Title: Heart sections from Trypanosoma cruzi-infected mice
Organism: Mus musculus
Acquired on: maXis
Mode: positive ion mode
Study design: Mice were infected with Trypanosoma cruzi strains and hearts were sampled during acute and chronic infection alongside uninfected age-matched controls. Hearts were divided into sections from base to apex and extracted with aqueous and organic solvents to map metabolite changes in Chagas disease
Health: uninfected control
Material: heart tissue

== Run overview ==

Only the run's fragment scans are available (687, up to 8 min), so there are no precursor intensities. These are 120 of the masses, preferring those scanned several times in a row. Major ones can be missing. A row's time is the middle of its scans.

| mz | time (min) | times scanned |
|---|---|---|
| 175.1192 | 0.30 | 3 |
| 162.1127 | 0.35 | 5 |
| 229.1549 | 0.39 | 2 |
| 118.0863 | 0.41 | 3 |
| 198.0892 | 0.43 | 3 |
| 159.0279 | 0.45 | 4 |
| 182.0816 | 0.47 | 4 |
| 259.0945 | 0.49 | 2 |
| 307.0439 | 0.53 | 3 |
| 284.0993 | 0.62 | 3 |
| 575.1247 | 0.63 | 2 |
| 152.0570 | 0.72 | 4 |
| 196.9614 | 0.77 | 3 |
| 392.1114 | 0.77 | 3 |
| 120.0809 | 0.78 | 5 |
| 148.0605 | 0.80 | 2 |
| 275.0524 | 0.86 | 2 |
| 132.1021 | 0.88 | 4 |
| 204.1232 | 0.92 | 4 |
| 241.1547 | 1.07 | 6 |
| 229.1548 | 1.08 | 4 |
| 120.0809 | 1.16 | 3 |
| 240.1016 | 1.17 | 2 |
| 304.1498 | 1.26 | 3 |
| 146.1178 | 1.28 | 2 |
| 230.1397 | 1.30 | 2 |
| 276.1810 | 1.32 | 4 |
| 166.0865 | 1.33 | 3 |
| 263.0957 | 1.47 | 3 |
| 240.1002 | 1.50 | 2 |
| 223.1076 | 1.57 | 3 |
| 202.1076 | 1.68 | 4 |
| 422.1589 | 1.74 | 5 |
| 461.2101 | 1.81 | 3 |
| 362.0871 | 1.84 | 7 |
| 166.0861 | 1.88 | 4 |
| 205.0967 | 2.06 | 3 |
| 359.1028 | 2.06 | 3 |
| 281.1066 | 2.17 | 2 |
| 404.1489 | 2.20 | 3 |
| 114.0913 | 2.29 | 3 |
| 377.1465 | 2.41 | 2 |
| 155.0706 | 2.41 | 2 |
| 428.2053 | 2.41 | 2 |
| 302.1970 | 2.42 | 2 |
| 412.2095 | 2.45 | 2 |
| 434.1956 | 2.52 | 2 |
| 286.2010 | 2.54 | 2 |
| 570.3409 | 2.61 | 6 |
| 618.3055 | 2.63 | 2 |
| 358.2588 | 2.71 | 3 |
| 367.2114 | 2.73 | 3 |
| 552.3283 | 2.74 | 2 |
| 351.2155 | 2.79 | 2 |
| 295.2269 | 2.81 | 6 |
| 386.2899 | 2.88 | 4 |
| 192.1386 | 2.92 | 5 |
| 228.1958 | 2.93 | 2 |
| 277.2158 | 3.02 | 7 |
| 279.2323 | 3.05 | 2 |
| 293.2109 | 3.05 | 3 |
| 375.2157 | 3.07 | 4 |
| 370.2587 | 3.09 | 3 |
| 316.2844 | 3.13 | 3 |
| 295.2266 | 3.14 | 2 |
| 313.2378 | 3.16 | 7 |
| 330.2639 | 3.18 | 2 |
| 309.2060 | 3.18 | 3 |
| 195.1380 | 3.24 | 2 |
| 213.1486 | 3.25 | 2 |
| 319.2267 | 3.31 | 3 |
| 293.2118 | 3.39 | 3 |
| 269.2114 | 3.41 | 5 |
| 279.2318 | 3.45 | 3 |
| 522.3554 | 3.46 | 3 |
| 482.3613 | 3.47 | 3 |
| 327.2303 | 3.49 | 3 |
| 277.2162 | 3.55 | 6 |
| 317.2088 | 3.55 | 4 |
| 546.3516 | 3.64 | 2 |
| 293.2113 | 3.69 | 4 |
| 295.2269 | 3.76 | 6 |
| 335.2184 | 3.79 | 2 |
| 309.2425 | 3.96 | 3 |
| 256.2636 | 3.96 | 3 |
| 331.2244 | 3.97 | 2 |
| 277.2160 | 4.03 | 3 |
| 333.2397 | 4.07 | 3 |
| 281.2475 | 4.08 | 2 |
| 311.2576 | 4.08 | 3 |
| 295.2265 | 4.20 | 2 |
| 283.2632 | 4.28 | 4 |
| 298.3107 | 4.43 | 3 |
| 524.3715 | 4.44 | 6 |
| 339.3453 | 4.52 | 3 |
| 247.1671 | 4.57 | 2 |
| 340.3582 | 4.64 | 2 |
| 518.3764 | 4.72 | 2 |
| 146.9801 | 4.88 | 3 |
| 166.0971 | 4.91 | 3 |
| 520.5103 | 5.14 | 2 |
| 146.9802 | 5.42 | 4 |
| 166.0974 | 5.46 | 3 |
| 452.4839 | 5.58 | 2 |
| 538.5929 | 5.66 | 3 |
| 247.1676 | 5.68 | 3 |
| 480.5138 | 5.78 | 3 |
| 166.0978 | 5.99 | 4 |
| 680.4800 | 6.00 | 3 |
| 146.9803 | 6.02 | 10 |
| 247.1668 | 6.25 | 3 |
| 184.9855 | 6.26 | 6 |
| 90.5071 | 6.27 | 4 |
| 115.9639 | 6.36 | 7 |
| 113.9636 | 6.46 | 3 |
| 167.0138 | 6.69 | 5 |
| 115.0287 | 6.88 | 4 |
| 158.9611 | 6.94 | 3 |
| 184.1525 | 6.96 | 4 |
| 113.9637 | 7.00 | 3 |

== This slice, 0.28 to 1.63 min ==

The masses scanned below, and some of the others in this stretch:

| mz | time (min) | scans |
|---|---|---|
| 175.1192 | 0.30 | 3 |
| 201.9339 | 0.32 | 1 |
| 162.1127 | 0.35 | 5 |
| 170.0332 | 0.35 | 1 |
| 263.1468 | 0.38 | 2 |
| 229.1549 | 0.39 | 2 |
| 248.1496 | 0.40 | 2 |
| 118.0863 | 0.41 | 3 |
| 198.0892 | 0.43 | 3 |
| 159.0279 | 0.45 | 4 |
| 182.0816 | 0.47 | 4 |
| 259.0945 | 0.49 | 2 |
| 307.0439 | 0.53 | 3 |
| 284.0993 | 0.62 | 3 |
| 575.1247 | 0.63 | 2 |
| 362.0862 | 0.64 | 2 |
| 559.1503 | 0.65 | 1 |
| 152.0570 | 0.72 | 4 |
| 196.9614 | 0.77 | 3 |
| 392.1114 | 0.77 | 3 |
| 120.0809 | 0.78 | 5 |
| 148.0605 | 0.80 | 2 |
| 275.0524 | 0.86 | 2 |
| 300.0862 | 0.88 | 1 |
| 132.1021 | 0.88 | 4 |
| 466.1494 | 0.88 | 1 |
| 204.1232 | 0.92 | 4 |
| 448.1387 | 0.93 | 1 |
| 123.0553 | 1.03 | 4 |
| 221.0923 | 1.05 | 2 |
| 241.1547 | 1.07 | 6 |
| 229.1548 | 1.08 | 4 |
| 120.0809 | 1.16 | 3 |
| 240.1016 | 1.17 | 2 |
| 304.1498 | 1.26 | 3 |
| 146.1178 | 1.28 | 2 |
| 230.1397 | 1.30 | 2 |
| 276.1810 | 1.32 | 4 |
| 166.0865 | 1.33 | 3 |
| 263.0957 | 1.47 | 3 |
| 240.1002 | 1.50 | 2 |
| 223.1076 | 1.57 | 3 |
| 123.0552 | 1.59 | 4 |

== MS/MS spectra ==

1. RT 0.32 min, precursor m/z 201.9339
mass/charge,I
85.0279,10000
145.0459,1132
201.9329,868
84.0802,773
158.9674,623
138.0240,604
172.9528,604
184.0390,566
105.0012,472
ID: Unassigned.

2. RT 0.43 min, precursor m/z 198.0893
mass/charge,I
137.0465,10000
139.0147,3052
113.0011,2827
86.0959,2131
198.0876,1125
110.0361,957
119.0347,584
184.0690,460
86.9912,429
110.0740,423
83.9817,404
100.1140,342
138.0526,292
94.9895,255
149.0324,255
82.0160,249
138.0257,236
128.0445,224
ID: Mass differences fit C3H9N to 139.0147. Tentative composition C6H17NO4P+. The call may need more than this one scan. Much of the strong signal is not assigned to this ion.

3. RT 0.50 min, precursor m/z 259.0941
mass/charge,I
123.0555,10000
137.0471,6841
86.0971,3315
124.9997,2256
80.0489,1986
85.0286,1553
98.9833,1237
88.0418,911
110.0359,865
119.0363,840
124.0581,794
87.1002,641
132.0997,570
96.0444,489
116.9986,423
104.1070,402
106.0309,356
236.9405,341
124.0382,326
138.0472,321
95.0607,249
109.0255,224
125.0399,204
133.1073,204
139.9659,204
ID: Fragments with one fitting formula: 86.0971 C5H12N+, 85.0286 C4H5O2+, 80.0489 C5H6N+.

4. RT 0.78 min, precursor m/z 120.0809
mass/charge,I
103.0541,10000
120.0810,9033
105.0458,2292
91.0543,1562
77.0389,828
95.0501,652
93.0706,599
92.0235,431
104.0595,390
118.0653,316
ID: Peaks explained: 103.0541 C8H7+, 93.0706 C7H9+, 91.0543 C7H7+, 77.0389 C6H5+. Composition C8H10N+; not identified further. Estimated probability 1.00.

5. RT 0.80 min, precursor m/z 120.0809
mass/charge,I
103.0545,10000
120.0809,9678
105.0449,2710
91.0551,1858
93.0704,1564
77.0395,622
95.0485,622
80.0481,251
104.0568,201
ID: Assigned ions: 103.0545 C8H7+, 91.0551 C7H7+. Composition C8H10N+; not identified further. Estimated probability 1.00.

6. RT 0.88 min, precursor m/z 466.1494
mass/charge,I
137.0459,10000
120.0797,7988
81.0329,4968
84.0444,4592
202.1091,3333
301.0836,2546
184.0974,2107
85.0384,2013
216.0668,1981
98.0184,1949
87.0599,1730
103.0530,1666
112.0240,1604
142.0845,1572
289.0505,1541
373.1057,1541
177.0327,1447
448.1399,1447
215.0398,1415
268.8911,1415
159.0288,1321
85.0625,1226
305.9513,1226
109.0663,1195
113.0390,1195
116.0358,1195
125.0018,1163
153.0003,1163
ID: Mass differences fit H2O to 448.1399. Fragments with one fitting formula: 113.0390 C9H5+, 84.0444 C4H6NO+.

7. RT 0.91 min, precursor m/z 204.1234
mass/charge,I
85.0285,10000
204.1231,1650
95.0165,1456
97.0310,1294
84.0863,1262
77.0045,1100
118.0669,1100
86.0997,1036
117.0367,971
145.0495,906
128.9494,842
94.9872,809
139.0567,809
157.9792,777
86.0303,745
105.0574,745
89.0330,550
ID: Fragment formulas: 145.0495 C6H9O4+, 85.0285 C4H5O2+. Composition C9H18NO4+; not identified further. Estimated probability 0.98.

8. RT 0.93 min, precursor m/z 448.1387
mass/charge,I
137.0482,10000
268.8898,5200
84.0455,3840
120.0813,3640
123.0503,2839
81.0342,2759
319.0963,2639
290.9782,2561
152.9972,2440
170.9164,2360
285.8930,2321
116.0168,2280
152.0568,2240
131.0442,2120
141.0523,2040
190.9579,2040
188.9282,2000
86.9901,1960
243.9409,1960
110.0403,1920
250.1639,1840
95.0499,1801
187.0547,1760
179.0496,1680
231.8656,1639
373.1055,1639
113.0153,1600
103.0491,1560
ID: Mass differences fit C2H5NO2 to 373.1055, C5H7NO3 to 319.0963. Fragments with one fitting formula: 120.0813 C8H10N+, 103.0491 C3H7N2O2+, 95.0499 C6H7O+, 81.0342 C5H5O+.

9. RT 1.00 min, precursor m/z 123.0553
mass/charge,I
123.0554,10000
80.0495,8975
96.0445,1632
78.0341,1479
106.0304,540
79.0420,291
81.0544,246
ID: Peaks explained: 96.0445 C5H6NO+, 80.0495 C5H6N+, 78.0341 C5H4N+. Composition C6H7N2O+; not identified further. Estimated probability 1.00. Likely class: Pyridines and derivatives.

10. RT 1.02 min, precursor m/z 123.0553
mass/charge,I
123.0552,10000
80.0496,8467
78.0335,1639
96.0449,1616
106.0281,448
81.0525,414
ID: Fragment formulas: 106.0281 C6H4NO+, 96.0449 C5H6NO+, 80.0496 C5H6N+, 78.0335 C5H4N+. Composition C6H7N2O+; not identified further. Estimated probability 1.00. Likely class: Pyridines and derivatives.

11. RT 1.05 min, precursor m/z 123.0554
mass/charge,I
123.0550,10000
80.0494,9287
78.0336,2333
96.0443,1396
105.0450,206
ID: Assigned ions: 96.0443 C5H6NO+, 80.0494 C5H6N+, 78.0336 C5H4N+. Composition C6H7N2O+; not identified further. Estimated probability 1.00. Likely class: Pyridines and derivatives.

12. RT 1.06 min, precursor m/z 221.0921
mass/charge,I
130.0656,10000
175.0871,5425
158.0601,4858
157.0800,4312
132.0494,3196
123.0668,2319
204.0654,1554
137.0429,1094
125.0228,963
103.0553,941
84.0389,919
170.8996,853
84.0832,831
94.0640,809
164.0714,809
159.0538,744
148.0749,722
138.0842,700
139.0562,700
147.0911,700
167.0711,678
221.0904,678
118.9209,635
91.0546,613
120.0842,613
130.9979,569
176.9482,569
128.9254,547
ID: Assigned product ions: 175.0871 C10H11N2O+, 158.0601 C10H8NO+, 130.0656 C9H8N+. Likely formula C11H12N2O3 ([M+H]+, ion C11H13N2O3+). Estimated probability 0.93.
Ranked candidates for C11H12N2O3 [M+H]+: Oxindolylalanine, NC(CC1C(=O)Nc2ccccc21)C(=O)O 0.47; O=C(O)C1CC2c3ccccc3NOC2N1 0.07; O=C(O)C1CC2(O)c3ccccc3NC2N1 0.04; O=C(O)C1NC2Nc3ccccc3C2C1O 0.04; something else 0.38

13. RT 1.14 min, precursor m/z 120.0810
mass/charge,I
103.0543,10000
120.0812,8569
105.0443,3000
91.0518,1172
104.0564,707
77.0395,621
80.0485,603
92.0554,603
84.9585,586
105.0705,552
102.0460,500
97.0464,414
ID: Peaks explained: 103.0543 C8H7+, 80.0485 C5H6N+, 77.0395 C6H5+. Composition C8H10N+; not identified further. Estimated probability 1.00.

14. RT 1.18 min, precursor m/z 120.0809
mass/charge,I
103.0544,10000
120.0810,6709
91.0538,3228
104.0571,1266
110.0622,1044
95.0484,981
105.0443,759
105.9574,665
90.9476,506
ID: Peaks explained: 103.0544 C8H7+, 91.0538 C7H7+. Composition C8H10N+; not identified further. Estimated probability 1.00.

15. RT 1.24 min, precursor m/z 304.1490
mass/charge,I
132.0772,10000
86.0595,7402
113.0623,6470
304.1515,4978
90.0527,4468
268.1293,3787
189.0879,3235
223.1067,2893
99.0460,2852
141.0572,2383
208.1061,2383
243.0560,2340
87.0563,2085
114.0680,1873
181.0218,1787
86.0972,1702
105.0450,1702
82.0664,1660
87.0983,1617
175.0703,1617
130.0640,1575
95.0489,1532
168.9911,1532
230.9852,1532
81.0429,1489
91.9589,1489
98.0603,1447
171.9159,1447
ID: Mass differences fit 2 H2O to 268.1293. Fragments with one fitting formula: 87.0563 C3H7N2O+, 86.0972 C5H12N+, 86.0595 C4H8NO+.

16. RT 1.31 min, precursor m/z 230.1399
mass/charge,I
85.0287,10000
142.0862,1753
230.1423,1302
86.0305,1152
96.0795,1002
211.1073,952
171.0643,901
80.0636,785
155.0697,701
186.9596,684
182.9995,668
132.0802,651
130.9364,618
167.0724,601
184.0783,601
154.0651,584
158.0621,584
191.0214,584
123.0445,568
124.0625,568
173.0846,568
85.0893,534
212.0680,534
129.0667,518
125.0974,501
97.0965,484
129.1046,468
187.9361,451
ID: Assigned ions: 171.0643 C8H11O4+, 155.0697 C8H11O3+, 142.0862 C7H12NO2+, 132.0802 C9H10N+, 123.0445 C7H7O2+, 85.0287 C4H5O2+. Level 3: CAR 4:1 | C11H19NO4 | [M+H]+.

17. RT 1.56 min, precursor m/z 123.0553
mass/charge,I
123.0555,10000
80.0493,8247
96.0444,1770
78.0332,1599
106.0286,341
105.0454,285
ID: Composition C6H7N2O+; not identified further. Estimated probability 1.00. Likely class: Pyridines and derivatives.

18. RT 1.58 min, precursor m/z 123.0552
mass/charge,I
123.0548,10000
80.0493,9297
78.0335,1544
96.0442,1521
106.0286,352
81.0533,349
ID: Composition C6H7N2O+; not identified further. Estimated probability 1.00. Likely class: Pyridines and derivatives.

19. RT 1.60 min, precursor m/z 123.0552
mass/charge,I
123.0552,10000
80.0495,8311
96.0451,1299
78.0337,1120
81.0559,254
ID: Fragment formulas: 96.0451 C5H6NO+, 80.0495 C5H6N+, 78.0337 C5H4N+. Nicotinamide, NC(=O)c1cccnc1; C6H6N2O, [M+H]+. No standard was run. Estimated probability 0.90. Likely class: Pyridines and derivatives.
Ranked candidates for C6H6N2O [M+H]+: Nicotinamide, NC(=O)c1cccnc1 0.90; something else 0.10

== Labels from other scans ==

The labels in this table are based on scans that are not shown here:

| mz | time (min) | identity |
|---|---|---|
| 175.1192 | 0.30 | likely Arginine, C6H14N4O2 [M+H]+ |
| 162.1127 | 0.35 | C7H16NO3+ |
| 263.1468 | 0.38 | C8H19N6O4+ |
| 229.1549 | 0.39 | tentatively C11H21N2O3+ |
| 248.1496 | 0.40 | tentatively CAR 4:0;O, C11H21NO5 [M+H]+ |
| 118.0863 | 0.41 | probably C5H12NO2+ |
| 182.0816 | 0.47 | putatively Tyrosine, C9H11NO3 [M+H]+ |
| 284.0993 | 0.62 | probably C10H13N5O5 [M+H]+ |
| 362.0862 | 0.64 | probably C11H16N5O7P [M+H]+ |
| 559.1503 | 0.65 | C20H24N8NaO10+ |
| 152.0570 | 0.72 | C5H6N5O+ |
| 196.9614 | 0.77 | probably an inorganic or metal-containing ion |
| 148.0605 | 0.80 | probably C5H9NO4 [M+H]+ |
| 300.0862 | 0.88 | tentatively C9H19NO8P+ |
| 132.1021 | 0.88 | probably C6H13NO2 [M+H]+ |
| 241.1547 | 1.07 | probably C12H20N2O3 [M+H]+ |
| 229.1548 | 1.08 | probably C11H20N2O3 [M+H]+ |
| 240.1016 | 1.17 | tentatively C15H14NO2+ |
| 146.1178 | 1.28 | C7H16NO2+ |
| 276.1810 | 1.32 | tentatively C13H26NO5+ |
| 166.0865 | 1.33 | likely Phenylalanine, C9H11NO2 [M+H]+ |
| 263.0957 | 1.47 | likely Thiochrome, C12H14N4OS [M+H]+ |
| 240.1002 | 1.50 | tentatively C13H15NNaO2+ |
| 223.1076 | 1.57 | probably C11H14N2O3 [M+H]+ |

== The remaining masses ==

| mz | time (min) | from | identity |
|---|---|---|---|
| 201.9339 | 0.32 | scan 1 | unassigned |
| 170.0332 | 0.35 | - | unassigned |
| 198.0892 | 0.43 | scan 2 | tentatively C6H17NO4P+ (the spectrum may be mixed) |
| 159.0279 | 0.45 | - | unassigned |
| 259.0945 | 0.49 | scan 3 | unassigned |
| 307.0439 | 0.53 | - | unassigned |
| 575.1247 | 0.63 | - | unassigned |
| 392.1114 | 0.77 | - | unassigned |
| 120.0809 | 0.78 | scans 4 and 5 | C8H10N+ |
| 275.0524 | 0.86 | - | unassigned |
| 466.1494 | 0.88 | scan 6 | unassigned |
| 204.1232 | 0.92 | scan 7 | C9H18NO4+ |
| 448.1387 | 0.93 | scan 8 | unassigned |
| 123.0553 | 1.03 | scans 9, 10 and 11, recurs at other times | C6H7N2O+ (perhaps background, or a peak's tail) |
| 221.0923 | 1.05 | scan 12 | probably C11H12N2O3 [M+H]+ |
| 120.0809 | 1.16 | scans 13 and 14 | C8H10N+ |
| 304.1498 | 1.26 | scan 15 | unassigned |
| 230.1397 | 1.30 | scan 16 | CAR 4:1, C11H19NO4 [M+H]+ |
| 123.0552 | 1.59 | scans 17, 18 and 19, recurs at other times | Nicotinamide, C6H6N2O [M+H]+ (perhaps background, or a peak's tail) |